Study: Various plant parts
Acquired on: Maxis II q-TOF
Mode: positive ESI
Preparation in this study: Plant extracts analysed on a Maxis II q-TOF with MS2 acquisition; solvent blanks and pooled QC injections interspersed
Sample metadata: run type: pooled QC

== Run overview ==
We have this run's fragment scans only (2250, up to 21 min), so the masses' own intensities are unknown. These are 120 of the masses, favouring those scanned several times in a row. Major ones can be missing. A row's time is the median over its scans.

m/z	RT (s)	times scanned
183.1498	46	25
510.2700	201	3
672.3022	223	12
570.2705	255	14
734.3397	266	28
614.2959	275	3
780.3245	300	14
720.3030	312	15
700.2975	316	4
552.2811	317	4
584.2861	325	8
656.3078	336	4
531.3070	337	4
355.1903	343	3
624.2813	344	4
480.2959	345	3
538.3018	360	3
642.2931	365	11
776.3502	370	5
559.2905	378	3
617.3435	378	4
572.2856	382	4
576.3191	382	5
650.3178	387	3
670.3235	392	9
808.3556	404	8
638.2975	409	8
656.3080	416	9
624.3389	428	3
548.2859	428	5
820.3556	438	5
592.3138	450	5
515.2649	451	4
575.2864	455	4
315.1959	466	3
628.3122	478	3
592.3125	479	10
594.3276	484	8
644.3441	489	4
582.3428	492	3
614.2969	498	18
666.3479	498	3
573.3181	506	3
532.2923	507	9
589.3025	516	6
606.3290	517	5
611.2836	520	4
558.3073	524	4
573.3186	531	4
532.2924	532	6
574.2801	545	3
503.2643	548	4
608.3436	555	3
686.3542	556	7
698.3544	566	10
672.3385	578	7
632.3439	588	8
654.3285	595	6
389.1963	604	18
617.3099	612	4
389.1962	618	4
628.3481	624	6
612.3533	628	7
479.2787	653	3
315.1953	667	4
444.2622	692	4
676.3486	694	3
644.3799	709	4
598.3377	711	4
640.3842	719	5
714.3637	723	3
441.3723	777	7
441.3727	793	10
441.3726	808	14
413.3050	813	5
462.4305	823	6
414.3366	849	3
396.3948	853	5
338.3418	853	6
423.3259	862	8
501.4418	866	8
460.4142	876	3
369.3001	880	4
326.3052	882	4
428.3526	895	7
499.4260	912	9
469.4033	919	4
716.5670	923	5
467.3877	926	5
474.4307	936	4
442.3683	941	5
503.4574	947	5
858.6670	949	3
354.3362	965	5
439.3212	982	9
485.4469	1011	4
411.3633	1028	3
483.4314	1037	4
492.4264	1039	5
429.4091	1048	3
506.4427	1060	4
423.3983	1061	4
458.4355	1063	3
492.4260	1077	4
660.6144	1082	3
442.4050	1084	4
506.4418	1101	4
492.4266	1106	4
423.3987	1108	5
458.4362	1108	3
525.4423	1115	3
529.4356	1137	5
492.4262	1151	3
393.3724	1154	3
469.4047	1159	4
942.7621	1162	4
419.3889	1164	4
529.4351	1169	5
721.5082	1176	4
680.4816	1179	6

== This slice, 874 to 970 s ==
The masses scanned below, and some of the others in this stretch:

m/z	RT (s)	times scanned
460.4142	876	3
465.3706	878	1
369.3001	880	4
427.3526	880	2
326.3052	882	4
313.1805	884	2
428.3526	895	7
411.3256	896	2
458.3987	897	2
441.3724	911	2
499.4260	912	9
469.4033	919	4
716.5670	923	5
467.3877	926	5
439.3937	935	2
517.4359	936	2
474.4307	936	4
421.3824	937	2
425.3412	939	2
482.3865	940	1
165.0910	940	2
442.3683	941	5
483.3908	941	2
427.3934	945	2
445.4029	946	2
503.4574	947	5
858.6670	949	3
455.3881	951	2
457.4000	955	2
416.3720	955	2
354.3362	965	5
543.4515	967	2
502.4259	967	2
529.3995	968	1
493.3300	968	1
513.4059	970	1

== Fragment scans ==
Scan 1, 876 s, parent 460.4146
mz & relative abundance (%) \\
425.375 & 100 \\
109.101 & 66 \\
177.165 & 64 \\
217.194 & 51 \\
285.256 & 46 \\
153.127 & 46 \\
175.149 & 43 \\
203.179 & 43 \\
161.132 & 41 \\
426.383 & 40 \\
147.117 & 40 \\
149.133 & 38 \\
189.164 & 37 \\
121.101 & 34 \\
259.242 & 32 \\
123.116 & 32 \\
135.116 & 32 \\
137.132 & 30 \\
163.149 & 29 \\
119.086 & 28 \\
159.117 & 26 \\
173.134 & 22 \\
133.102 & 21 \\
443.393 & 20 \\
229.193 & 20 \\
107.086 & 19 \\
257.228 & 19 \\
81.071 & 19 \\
C30H54NO2+; most likely C30H50O2 as [M+NH4]+. No structure assigned. Likely class: Prenol lipids.
Peak assignments: m/z 425.375 C30H49O+; m/z 285.256 C21H33+; m/z 259.242 C19H31+; m/z 257.228 C19H29+; m/z 229.193 C17H25+; m/z 217.194 C16H25+; m/z 203.179 C15H23+; m/z 189.164 C14H21+; m/z 177.165 C13H21+; m/z 175.149 C13H19+; m/z 173.134 C13H17+; m/z 163.149 C12H19+; m/z 161.132 C12H17+; m/z 159.117 C12H15+; m/z 153.127 C10H17O+; m/z 149.133 C11H17+; m/z 147.117 C11H15+; m/z 137.132 C10H17+; m/z 135.116 C10H15+; m/z 133.102 C10H13+; m/z 123.116 C9H15+; m/z 121.101 C9H13+; m/z 119.086 C9H11+; m/z 109.101 C8H13+; m/z 107.086 C8H11+; m/z 81.071 C6H9+

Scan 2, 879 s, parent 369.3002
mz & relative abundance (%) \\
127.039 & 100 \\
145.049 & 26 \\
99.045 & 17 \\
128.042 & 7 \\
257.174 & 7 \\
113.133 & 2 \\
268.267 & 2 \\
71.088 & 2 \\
C22H41O4+; most likely C22H40O4 as [M+H]+. No structure assigned. Likely class: Fatty Acyls.
Peak assignments: m/z 257.174 C14H25O4+; m/z 145.049 C6H9O4+; m/z 127.039 C6H7O3+; m/z 99.045 C5H7O2+

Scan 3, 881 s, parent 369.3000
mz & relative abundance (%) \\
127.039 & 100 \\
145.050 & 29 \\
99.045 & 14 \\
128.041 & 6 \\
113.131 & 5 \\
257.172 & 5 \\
C22H41O4+; most likely C22H40O4 as [M+H]+. No structure assigned. Likely class: Fatty Acyls.
Peak assignments: m/z 257.172 C14H25O4+; m/z 145.050 C6H9O4+; m/z 127.039 C6H7O3+; m/z 113.131 C8H17+; m/z 99.045 C5H7O2+

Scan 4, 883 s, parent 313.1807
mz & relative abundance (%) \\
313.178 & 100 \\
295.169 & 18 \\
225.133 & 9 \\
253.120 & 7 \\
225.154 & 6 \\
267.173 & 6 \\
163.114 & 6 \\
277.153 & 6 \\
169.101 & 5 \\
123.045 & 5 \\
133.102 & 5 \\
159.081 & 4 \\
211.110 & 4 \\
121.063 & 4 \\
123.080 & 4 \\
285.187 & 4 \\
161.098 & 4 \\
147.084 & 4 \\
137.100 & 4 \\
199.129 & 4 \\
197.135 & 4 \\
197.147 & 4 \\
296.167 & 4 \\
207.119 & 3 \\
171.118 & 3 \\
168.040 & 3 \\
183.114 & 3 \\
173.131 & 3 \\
Ion formula C20H25O3+; adduct and structure open.
Peak assignments: m/z 313.178 C20H25O3+ (precursor); m/z 295.169 C20H23O2+; m/z 285.187 C19H25O2+; m/z 267.173 C19H23O+; m/z 253.120 C17H17O2+; m/z 211.110 C15H15O+; m/z 207.119 C16H15+; m/z 173.131 C13H17+; m/z 171.118 C13H15+; m/z 169.101 C13H13+; m/z 159.081 C11H11O+; m/z 133.102 C10H13+; m/z 123.080 C8H11O+; m/z 123.045 C7H7O2+; m/z 121.063 C8H9O+

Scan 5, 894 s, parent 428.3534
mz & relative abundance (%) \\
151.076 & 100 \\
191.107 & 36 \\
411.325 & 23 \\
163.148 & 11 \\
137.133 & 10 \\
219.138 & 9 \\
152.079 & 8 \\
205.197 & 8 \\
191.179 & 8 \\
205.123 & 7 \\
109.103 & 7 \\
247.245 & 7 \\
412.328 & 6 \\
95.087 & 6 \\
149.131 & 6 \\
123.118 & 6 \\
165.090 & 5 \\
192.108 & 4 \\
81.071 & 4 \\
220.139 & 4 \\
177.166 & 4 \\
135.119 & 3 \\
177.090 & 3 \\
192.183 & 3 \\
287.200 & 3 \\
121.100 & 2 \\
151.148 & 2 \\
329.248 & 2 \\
Likely gamma-Tocotrienol, CC(C)=CCCC(C)=CCCC(C)=CCCC1(C)CCc2cc(O)c(C)c(C)c2O1 or a close isomer (C28H42O2, [M+NH4]+). Likely class: Prenol lipids.
Candidates for C28H42O2 [M+NH4]+, with the chance of each: gamma-Tocotrienol, CC(C)=CCCC(C)=CCCC(C)=CCCC1(C)CCc2cc(O)c(C)c(C)c2O1 0.17; beta-Tocotrienol, CC(C)=CCCC(C)=CCCC(C)=CCCC1(C)CCc2c(C)c(O)cc(C)c2O1 0.17; CC(C)=CCCC(C)=CCCC(C)=CCCC1(C)CCc2c(cc(C)c(O)c2C)O1 0.04; COc1ccc2c(c1C)CCC(C)(CCC=C(C)CCC=C(C)CCC=C(C)C)O2 0.03; none of these 0.59
Peak assignments: m/z 411.325 C28H43O2+; m/z 219.138 C14H19O2+; m/z 205.197 C15H25+; m/z 205.123 C13H17O2+; m/z 191.179 C14H23+; m/z 191.107 C12H15O2+; m/z 165.090 C10H13O2+; m/z 163.148 C12H19+; m/z 151.076 C9H11O2+; m/z 149.131 C11H17+; m/z 137.133 C10H17+; m/z 123.118 C9H15+; m/z 95.087 C7H11+

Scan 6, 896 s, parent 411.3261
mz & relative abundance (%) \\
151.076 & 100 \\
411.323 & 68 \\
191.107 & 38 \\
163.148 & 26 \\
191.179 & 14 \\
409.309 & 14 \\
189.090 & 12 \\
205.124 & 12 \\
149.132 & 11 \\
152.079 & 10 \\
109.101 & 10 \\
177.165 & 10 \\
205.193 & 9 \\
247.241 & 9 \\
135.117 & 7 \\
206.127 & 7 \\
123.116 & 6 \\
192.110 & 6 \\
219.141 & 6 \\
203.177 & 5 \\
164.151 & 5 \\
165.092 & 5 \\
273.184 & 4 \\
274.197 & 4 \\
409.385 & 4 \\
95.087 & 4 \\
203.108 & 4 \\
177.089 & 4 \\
Comes out with scan 5, and together they fit one molecule, C28H42O2, as [M+NH4]+ there and [M+H]+ here. The ion is then C28H43O2+.
Peak assignments: m/z 411.323 C28H43O2+ (precursor); m/z 273.184 C18H25O2+; m/z 247.241 C18H31+; m/z 205.193 C15H25+; m/z 205.124 C13H17O2+; m/z 203.177 C15H23+; m/z 191.179 C14H23+; m/z 191.107 C12H15O2+; m/z 189.090 C12H13O2+; m/z 177.165 C13H21+; m/z 165.092 C10H13O2+; m/z 163.148 C12H19+; m/z 151.076 C9H11O2+; m/z 149.132 C11H17+; m/z 135.117 C10H15+; m/z 123.116 C9H15+; m/z 109.101 C8H13+

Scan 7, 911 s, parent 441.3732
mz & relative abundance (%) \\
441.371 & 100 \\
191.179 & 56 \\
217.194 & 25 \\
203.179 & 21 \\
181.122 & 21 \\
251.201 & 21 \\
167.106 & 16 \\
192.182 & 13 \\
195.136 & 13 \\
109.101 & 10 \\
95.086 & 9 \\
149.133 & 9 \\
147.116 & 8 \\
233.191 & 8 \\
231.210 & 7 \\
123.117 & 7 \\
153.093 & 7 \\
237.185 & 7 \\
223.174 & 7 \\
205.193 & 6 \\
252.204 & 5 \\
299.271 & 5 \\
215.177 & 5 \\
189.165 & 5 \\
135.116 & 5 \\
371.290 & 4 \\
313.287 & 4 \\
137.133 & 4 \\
Ion formula C30H49O2+; adduct and structure open.
Peak assignments: m/z 441.371 C30H49O2+ (precursor); m/z 371.290 C25H39O2+; m/z 313.287 C23H37+; m/z 299.271 C22H35+; m/z 251.201 C16H27O2+; m/z 237.185 C15H25O2+; m/z 233.191 C16H25O+; m/z 231.210 C17H27+; m/z 217.194 C16H25+; m/z 215.177 C16H23+; m/z 205.193 C15H25+; m/z 203.179 C15H23+; m/z 195.136 C12H19O2+; m/z 191.179 C14H23+; m/z 189.165 C14H21+; m/z 181.122 C11H17O2+; m/z 167.106 C10H15O2+; m/z 149.133 C11H17+; m/z 147.116 C11H15+; m/z 137.133 C10H17+; m/z 135.116 C10H15+; m/z 123.117 C9H15+; m/z 109.101 C8H13+; m/z 95.086 C7H11+

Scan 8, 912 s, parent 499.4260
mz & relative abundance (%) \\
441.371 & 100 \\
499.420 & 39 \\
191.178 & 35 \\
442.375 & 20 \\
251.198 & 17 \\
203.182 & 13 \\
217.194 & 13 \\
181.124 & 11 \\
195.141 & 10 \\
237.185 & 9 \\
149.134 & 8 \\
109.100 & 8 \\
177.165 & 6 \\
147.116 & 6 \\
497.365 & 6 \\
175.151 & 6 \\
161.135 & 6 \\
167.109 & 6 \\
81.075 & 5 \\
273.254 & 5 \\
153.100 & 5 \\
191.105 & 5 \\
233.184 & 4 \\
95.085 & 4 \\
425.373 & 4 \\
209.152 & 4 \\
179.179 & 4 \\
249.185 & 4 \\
Ion formula C32H55N2O2+; adduct and structure open. This ion alone may not settle the call.
Peak assignments: m/z 499.420 C32H55N2O2+ (precursor); m/z 441.371 C30H49O2+; m/z 425.373 C30H49O+; m/z 273.254 C15H33N2O2+; m/z 251.198 C16H27O2+; m/z 237.185 C15H25O2+; m/z 217.194 C16H25+; m/z 209.152 C13H21O2+; m/z 191.178 C14H23+; m/z 191.105 C12H15O2+; m/z 181.124 C11H17O2+; m/z 179.179 C13H23+; m/z 177.165 C13H21+; m/z 149.134 C11H17+; m/z 147.116 C11H15+; m/z 109.100 C8H13+; m/z 95.085 C7H11+

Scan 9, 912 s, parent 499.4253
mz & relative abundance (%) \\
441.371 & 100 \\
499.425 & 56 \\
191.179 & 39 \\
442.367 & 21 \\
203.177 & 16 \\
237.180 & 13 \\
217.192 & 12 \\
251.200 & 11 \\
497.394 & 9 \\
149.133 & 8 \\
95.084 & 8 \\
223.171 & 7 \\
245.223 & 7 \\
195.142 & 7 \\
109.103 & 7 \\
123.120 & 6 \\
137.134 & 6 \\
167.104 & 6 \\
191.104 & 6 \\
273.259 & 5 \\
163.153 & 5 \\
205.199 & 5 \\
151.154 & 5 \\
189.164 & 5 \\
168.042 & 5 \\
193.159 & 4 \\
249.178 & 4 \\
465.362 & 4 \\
Ion formula C32H55N2O2+; adduct and structure open. This ion alone may not settle the call.
Peak assignments: m/z 499.425 C32H55N2O2+ (precursor); m/z 442.367 C29H48NO2+; m/z 441.371 C30H49O2+; m/z 273.259 C20H33+; m/z 251.200 C16H27O2+; m/z 223.171 C14H23O2+; m/z 193.159 C13H21O+; m/z 191.179 C14H23+; m/z 189.164 C14H21+; m/z 168.042 C11H6NO+; m/z 149.133 C11H17+; m/z 137.134 C10H17+; m/z 95.084 C7H11+

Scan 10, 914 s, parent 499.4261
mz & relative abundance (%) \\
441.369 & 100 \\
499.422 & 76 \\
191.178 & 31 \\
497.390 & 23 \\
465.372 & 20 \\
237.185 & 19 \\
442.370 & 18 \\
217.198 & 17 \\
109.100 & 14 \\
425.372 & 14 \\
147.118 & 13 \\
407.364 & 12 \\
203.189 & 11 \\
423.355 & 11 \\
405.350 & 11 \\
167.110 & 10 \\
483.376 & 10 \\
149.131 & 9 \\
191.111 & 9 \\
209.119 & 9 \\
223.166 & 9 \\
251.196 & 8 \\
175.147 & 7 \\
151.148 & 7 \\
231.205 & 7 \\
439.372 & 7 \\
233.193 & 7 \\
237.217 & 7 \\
Ion formula C32H55N2O2+; adduct and structure open. This ion alone may not settle the call.
Peak assignments: m/z 499.422 C32H55N2O2+ (precursor); m/z 441.369 C30H49O2+; m/z 439.372 C29H47N2O+; m/z 237.185 C15H25O2+; m/z 231.205 C12H27N2O2+; m/z 223.166 C14H23O2+; m/z 191.178 C14H23+; m/z 175.147 C13H19+; m/z 151.148 C11H19+; m/z 149.131 C11H17+; m/z 147.118 C11H15+; m/z 109.100 C8H13+

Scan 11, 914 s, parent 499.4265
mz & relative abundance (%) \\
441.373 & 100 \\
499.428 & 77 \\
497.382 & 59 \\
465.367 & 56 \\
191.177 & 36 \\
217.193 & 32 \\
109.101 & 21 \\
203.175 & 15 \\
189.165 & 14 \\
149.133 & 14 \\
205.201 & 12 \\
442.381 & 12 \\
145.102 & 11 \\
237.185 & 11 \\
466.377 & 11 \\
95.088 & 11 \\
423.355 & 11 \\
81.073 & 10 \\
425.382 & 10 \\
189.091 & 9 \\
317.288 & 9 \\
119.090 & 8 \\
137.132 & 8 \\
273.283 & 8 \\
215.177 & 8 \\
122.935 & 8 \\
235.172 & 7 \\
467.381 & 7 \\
Ion formula C32H55N2O2+; adduct and structure open. This ion alone may not settle the call.
Peak assignments: m/z 499.428 C32H55N2O2+ (precursor); m/z 441.373 C30H49O2+; m/z 425.382 C30H49O+; m/z 237.185 C15H25O2+; m/z 203.175 C10H23N2O2+; m/z 189.165 C14H21+; m/z 189.091 C12H13O2+; m/z 149.133 C11H17+; m/z 145.102 C11H13+; m/z 137.132 C10H17+; m/z 109.101 C8H13+

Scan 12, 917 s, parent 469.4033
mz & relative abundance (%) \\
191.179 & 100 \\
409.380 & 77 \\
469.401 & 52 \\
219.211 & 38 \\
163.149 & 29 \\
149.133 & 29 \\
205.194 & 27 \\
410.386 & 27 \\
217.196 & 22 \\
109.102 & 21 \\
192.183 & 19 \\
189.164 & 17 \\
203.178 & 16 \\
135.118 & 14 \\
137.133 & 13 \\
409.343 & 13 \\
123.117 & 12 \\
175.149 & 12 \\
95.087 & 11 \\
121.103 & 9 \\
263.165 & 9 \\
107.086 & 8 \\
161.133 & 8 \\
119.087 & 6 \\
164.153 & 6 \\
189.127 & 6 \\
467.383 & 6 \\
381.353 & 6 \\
Ion formula C32H53O2+; adduct and structure open. Likely class: Prenol lipids.
Peak assignments: m/z 469.401 C32H53O2+ (precursor); m/z 409.380 C30H49+; m/z 409.343 C29H45O+; m/z 381.353 C28H45+; m/z 219.211 C16H27+; m/z 217.196 C16H25+; m/z 205.194 C15H25+; m/z 203.178 C15H23+; m/z 191.179 C14H23+; m/z 189.164 C14H21+; m/z 189.127 C13H17O+; m/z 175.149 C13H19+; m/z 163.149 C12H19+; m/z 161.133 C12H17+; m/z 149.133 C11H17+; m/z 137.133 C10H17+; m/z 135.118 C10H15+; m/z 123.117 C9H15+; m/z 119.087 C9H11+; m/z 109.102 C8H13+; m/z 107.086 C8H11+; m/z 95.087 C7H11+

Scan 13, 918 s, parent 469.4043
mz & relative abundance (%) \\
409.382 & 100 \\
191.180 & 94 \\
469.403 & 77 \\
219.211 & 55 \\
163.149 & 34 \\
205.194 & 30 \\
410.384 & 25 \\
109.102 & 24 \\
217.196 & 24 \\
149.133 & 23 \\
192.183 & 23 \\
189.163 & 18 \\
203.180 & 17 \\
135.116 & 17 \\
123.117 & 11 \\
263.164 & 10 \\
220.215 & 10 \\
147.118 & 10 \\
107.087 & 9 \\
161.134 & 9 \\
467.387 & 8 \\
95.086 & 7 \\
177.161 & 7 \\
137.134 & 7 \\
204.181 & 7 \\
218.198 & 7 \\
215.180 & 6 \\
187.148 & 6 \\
Ion formula C32H53O2+; adduct and structure open. Likely class: Prenol lipids.
Peak assignments: m/z 469.403 C32H53O2+ (precursor); m/z 409.382 C30H49+; m/z 219.211 C16H27+; m/z 217.196 C16H25+; m/z 215.180 C16H23+; m/z 205.194 C15H25+; m/z 203.180 C15H23+; m/z 191.180 C14H23+; m/z 189.163 C14H21+; m/z 187.148 C14H19+; m/z 163.149 C12H19+; m/z 161.134 C12H17+; m/z 149.133 C11H17+; m/z 147.118 C11H15+; m/z 137.134 C10H17+; m/z 135.116 C10H15+; m/z 123.117 C9H15+; m/z 109.102 C8H13+; m/z 107.087 C8H11+; m/z 95.086 C7H11+

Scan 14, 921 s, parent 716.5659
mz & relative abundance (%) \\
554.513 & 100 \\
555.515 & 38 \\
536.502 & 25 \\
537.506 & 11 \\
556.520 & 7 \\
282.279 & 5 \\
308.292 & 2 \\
Ion formula C40H78NO9+; adduct and structure open.
Peak assignments: m/z 554.513 C34H68NO4+; m/z 536.502 C34H66NO3+; m/z 282.279 C18H36NO+

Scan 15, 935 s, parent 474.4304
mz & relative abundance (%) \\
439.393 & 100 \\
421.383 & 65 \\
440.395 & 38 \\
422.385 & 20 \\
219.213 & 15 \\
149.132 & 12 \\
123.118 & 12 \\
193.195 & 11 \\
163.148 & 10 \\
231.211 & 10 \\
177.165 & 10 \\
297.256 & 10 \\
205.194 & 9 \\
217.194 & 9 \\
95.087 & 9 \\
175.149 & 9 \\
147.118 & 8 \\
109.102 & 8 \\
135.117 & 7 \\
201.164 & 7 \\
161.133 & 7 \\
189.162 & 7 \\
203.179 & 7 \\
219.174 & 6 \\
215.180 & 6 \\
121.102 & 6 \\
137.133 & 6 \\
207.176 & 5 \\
C31H56NO2+; most likely C31H52O2 as [M+NH4]+. No structure assigned.
Peak assignments: m/z 439.393 C31H51O+; m/z 421.383 C31H49+; m/z 231.211 C17H27+; m/z 219.213 C16H27+; m/z 219.174 C15H23O+; m/z 217.194 C16H25+; m/z 215.180 C16H23+; m/z 207.176 C14H23O+; m/z 205.194 C15H25+; m/z 203.179 C15H23+; m/z 201.164 C15H21+; m/z 193.195 C14H25+; m/z 189.162 C14H21+; m/z 177.165 C13H21+; m/z 175.149 C13H19+; m/z 163.148 C12H19+; m/z 161.133 C12H17+; m/z 149.132 C11H17+; m/z 147.118 C11H15+; m/z 137.133 C10H17+; m/z 135.117 C10H15+; m/z 123.118 C9H15+; m/z 121.102 C9H13+; m/z 109.102 C8H13+; m/z 95.087 C7H11+

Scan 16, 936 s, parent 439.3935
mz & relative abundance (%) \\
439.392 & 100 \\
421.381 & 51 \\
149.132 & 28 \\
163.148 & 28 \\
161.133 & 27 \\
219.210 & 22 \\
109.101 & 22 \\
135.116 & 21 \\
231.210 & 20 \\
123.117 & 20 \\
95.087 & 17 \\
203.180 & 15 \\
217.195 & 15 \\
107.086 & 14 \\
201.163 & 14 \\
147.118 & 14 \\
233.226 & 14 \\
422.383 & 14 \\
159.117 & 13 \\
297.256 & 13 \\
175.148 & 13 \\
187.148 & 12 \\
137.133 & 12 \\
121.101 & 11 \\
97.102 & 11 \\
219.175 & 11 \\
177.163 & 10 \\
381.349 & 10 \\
Comes out with scan 15, and together they fit one molecule, C31H52O2, as [M+NH4]+ there and [M+H-H2O]+ here. That would make the ion C31H51O+.
Peak assignments: m/z 439.392 C31H51O+ (precursor); m/z 421.381 C31H49+; m/z 381.349 C28H45+; m/z 297.256 C22H33+; m/z 233.226 C17H29+; m/z 231.210 C17H27+; m/z 219.210 C16H27+; m/z 219.175 C15H23O+; m/z 217.195 C16H25+; m/z 203.180 C15H23+; m/z 201.163 C15H21+; m/z 187.148 C14H19+; m/z 177.163 C13H21+; m/z 175.148 C13H19+; m/z 163.148 C12H19+; m/z 161.133 C12H17+; m/z 159.117 C12H15+; m/z 149.132 C11H17+; m/z 147.118 C11H15+; m/z 137.133 C10H17+; m/z 135.116 C10H15+; m/z 123.117 C9H15+; m/z 121.101 C9H13+; m/z 109.101 C8H13+; m/z 107.086 C8H11+; m/z 97.102 C7H13+; m/z 95.087 C7H11+

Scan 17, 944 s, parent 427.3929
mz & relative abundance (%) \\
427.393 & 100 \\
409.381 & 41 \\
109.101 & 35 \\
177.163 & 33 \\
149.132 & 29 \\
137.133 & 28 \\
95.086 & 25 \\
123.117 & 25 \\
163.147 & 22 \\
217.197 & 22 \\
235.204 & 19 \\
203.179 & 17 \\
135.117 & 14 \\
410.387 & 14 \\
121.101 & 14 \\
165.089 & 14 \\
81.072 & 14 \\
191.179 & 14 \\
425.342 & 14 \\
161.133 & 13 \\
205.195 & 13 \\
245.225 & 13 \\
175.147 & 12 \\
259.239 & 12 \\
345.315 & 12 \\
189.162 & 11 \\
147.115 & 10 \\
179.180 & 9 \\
Ion formula C30H51O+; adduct and structure open. Likely class: Prenol lipids.
Peak assignments: m/z 427.393 C30H51O+ (precursor); m/z 409.381 C30H49+; m/z 345.315 C24H41O+; m/z 259.239 C19H31+; m/z 245.225 C18H29+; m/z 235.204 C16H27O+; m/z 217.197 C16H25+; m/z 205.195 C15H25+; m/z 203.179 C15H23+; m/z 191.179 C14H23+; m/z 189.162 C14H21+; m/z 179.180 C13H23+; m/z 177.163 C13H21+; m/z 175.147 C13H19+; m/z 163.147 C12H19+; m/z 161.133 C12H17+; m/z 149.132 C11H17+; m/z 147.115 C11H15+; m/z 137.133 C10H17+; m/z 135.117 C10H15+; m/z 123.117 C9H15+; m/z 121.101 C9H13+; m/z 109.101 C8H13+; m/z 95.086 C7H11+; m/z 81.072 C6H9+

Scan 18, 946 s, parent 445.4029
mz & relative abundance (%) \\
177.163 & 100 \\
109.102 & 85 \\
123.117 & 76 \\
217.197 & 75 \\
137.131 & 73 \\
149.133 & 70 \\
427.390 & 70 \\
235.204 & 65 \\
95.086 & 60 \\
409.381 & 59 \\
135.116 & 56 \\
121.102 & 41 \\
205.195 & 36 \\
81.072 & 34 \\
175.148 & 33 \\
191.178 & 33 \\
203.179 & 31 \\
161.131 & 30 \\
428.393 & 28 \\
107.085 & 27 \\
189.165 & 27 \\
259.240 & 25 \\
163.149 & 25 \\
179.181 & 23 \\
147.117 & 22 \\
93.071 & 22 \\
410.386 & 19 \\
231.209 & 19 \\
Ion formula C30H53O2+; adduct and structure open. Likely class: Prenol lipids.
Peak assignments: m/z 427.390 C30H51O+; m/z 409.381 C30H49+; m/z 259.240 C19H31+; m/z 235.204 C16H27O+; m/z 231.209 C17H27+; m/z 205.195 C15H25+; m/z 203.179 C15H23+; m/z 191.178 C14H23+; m/z 189.165 C14H21+; m/z 177.163 C13H21+; m/z 175.148 C13H19+; m/z 163.149 C12H19+; m/z 161.131 C12H17+; m/z 149.133 C11H17+; m/z 147.117 C11H15+; m/z 137.131 C10H17+; m/z 135.116 C10H15+; m/z 123.117 C9H15+; m/z 121.102 C9H13+; m/z 109.102 C8H13+; m/z 107.085 C8H11+; m/z 95.086 C7H11+; m/z 93.071 C7H9+; m/z 81.072 C6H9+

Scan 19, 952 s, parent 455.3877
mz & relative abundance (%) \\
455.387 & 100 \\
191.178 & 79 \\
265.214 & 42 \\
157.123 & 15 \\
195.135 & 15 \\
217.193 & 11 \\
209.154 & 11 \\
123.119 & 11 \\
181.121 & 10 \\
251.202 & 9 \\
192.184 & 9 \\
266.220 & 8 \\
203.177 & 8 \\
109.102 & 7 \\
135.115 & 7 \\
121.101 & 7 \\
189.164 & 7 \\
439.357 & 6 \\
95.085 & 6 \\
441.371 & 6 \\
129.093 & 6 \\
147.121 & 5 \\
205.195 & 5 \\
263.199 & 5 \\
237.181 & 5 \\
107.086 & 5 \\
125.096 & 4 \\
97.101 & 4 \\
Ion formula C31H51O2+; adduct and structure open.
Peak assignments: m/z 455.387 C31H51O2+ (precursor); m/z 441.371 C30H49O2+; m/z 439.357 C30H47O2+; m/z 265.214 C17H29O2+; m/z 263.199 C17H27O2+; m/z 251.202 C16H27O2+; m/z 217.193 C16H25+; m/z 209.154 C13H21O2+; m/z 205.195 C15H25+; m/z 203.177 C15H23+; m/z 195.135 C12H19O2+; m/z 191.178 C14H23+; m/z 189.164 C14H21+; m/z 181.121 C11H17O2+; m/z 157.123 C9H17O2+; m/z 135.115 C10H15+; m/z 129.093 C7H13O2+; m/z 125.096 C8H13O+; m/z 121.101 C9H13+; m/z 109.102 C8H13+; m/z 107.086 C8H11+; m/z 97.101 C7H13+; m/z 95.085 C7H11+

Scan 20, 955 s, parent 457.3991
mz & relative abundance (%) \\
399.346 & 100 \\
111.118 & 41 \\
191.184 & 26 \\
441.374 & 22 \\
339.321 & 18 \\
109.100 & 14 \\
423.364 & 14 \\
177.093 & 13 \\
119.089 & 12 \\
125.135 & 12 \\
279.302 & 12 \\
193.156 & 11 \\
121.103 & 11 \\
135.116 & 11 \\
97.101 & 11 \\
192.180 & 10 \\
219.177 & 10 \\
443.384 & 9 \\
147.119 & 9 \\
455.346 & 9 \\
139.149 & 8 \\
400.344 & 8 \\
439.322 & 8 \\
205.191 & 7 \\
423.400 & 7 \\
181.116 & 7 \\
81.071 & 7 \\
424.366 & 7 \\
Ion formula C26H53N2O4+; adduct and structure open. This ion alone may not settle the call.
Peak assignments: m/z 443.384 C25H51N2O4+; m/z 400.344 C23H46NO4+; m/z 399.346 C24H47O4+; m/z 279.302 C20H39+; m/z 205.191 C10H25N2O2+; m/z 181.116 C6H17N2O4+; m/z 139.149 C10H19+; m/z 135.116 C10H15+; m/z 111.118 C8H15+; m/z 109.100 C8H13+; m/z 97.101 C7H13+; m/z 81.071 C6H9+

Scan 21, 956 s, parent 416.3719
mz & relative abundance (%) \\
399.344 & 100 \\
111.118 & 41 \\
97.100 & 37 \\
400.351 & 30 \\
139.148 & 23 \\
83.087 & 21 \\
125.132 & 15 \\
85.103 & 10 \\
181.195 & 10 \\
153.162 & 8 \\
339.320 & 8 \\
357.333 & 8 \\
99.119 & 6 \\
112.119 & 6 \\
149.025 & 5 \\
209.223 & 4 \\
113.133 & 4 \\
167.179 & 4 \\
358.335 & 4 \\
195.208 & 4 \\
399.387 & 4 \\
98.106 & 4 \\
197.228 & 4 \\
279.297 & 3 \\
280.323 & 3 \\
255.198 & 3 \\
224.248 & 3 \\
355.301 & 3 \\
C24H50NO4+; most likely C24H46O4 as [M+NH4]+. No structure assigned.
Peak assignments: m/z 399.344 C24H47O4+; m/z 358.335 C21H44NO3+; m/z 357.333 C22H45O3+; m/z 181.195 C13H25+; m/z 167.179 C12H23+; m/z 153.162 C11H21+; m/z 139.148 C10H19+; m/z 125.132 C9H17+; m/z 113.133 C8H17+; m/z 111.118 C8H15+; m/z 97.100 C7H13+; m/z 85.103 C6H13+

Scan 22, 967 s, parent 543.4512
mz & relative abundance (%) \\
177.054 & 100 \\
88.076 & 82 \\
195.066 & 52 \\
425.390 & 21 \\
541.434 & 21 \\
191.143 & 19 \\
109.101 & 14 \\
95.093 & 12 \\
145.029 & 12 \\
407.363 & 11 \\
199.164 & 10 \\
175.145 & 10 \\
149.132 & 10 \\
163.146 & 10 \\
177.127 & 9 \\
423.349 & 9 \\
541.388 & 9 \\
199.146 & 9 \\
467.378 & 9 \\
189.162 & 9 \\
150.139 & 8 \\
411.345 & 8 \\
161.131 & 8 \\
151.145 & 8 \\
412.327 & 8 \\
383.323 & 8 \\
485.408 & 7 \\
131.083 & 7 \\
Ion formula C34H59N2O3+; adduct and structure open. This ion alone may not settle the call.
Peak assignments: m/z 485.408 C31H53N2O2+; m/z 425.390 C29H49N2+; m/z 383.323 C22H43N2O3+; m/z 199.146 C15H19+; m/z 191.143 C13H19O+; m/z 189.162 C14H21+; m/z 177.127 C12H17O+; m/z 177.054 C10H9O3+; m/z 175.145 C8H19N2O2+; m/z 163.146 C12H19+; m/z 161.131 C12H17+; m/z 149.132 C11H17+; m/z 145.029 C9H5O2+; m/z 131.083 C5H11N2O2+; m/z 109.101 C8H13+; m/z 88.076 C4H10NO+

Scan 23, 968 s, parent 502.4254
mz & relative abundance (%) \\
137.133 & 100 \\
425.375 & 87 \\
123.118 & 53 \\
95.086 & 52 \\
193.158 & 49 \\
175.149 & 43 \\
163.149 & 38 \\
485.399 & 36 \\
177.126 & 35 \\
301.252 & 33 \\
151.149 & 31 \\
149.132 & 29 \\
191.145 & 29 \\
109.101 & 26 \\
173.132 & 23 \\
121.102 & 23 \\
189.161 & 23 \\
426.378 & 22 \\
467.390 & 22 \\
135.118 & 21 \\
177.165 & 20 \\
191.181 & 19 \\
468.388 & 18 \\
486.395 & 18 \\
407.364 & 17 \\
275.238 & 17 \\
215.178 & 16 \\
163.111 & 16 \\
C32H56NO3+; most likely C32H52O3 as [M+NH4]+. No structure assigned.
Peak assignments: m/z 486.395 C31H52NO3+; m/z 485.399 C32H53O3+; m/z 468.388 C31H50NO2+; m/z 467.390 C32H51O2+; m/z 425.375 C30H49O+; m/z 407.364 C30H47+; m/z 301.252 C21H33O+; m/z 275.238 C19H31O+; m/z 215.178 C16H23+; m/z 193.158 C13H21O+; m/z 177.165 C13H21+; m/z 177.126 C12H17O+; m/z 175.149 C13H19+; m/z 173.132 C13H17+; m/z 163.149 C12H19+; m/z 163.111 C11H15O+; m/z 151.149 C11H19+; m/z 149.132 C11H17+; m/z 137.133 C10H17+; m/z 135.118 C10H15+; m/z 123.118 C9H15+; m/z 121.102 C9H13+; m/z 109.101 C8H13+; m/z 95.086 C7H11+

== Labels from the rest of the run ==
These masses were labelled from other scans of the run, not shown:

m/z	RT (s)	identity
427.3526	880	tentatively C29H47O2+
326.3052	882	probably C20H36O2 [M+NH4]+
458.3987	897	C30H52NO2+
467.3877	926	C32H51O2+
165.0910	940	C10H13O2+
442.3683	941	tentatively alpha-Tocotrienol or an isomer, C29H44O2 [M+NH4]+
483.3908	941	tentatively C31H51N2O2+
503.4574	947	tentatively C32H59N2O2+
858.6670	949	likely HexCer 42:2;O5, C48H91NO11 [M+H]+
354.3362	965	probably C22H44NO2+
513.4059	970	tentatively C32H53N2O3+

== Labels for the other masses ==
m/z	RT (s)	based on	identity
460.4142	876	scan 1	probably C30H50O2 [M+NH4]+
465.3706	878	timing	probably [M+Na]+ of the molecule that gives 460.4142 (C30H50O2)
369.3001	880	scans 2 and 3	probably C22H40O4 [M+H]+
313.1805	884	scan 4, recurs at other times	C20H25O3+ (perhaps background, or a peak's tail)
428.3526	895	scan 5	likely gamma-Tocotrienol or an isomer, C28H42O2 [M+NH4]+
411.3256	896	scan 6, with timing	probably [M+H]+ of the molecule that gives 428.3526 (likely gamma-Tocotrienol or an isomer)
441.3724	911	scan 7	C30H49O2+
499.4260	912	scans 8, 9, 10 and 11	probably C32H55N2O2+
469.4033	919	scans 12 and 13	C32H53O2+
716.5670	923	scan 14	C40H78NO9+
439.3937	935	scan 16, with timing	probably [M+H-H2O]+ of the molecule that gives 474.4307 (C31H52O2)
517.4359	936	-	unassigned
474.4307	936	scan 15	probably C31H52O2 [M+NH4]+
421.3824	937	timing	probably [M+H-2H2O]+ of the molecule that gives 474.4307 (C31H52O2)
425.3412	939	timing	probably [M+H]+ of the molecule that gives 442.3683 (tentatively alpha-Tocotrienol or an isomer)
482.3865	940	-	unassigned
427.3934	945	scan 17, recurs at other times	C30H51O+ (perhaps background, or a peak's tail)
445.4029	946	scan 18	C30H53O2+
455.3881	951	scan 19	C31H51O2+
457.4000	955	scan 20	probably C26H53N2O4+
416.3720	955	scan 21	probably C24H46O4 [M+NH4]+
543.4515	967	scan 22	probably C34H59N2O3+
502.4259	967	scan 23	probably C32H52O3 [M+NH4]+
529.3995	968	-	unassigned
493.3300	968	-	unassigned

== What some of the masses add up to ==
- At 876 s, 2 masses probably come from one molecule, C30H50O2: 460.4142 [M+NH4]+ and 465.3706 [M+Na]+.
- At 895 s, 2 masses probably come from one molecule, likely gamma-Tocotrienol or an isomer (C28H42O2): 428.3526 [M+NH4]+ and 411.3256 [M+H]+.
- At 936 s, 3 masses probably come from one molecule, C31H52O2: 474.4307 [M+NH4]+, 439.3937 [M+H-H2O]+ and 421.3824 [M+H-2H2O]+.
- At 941 s, 2 masses probably come from one molecule, tentatively alpha-Tocotrienol or an isomer (C29H44O2): 442.3683 [M+NH4]+ and 425.3412 [M+H]+.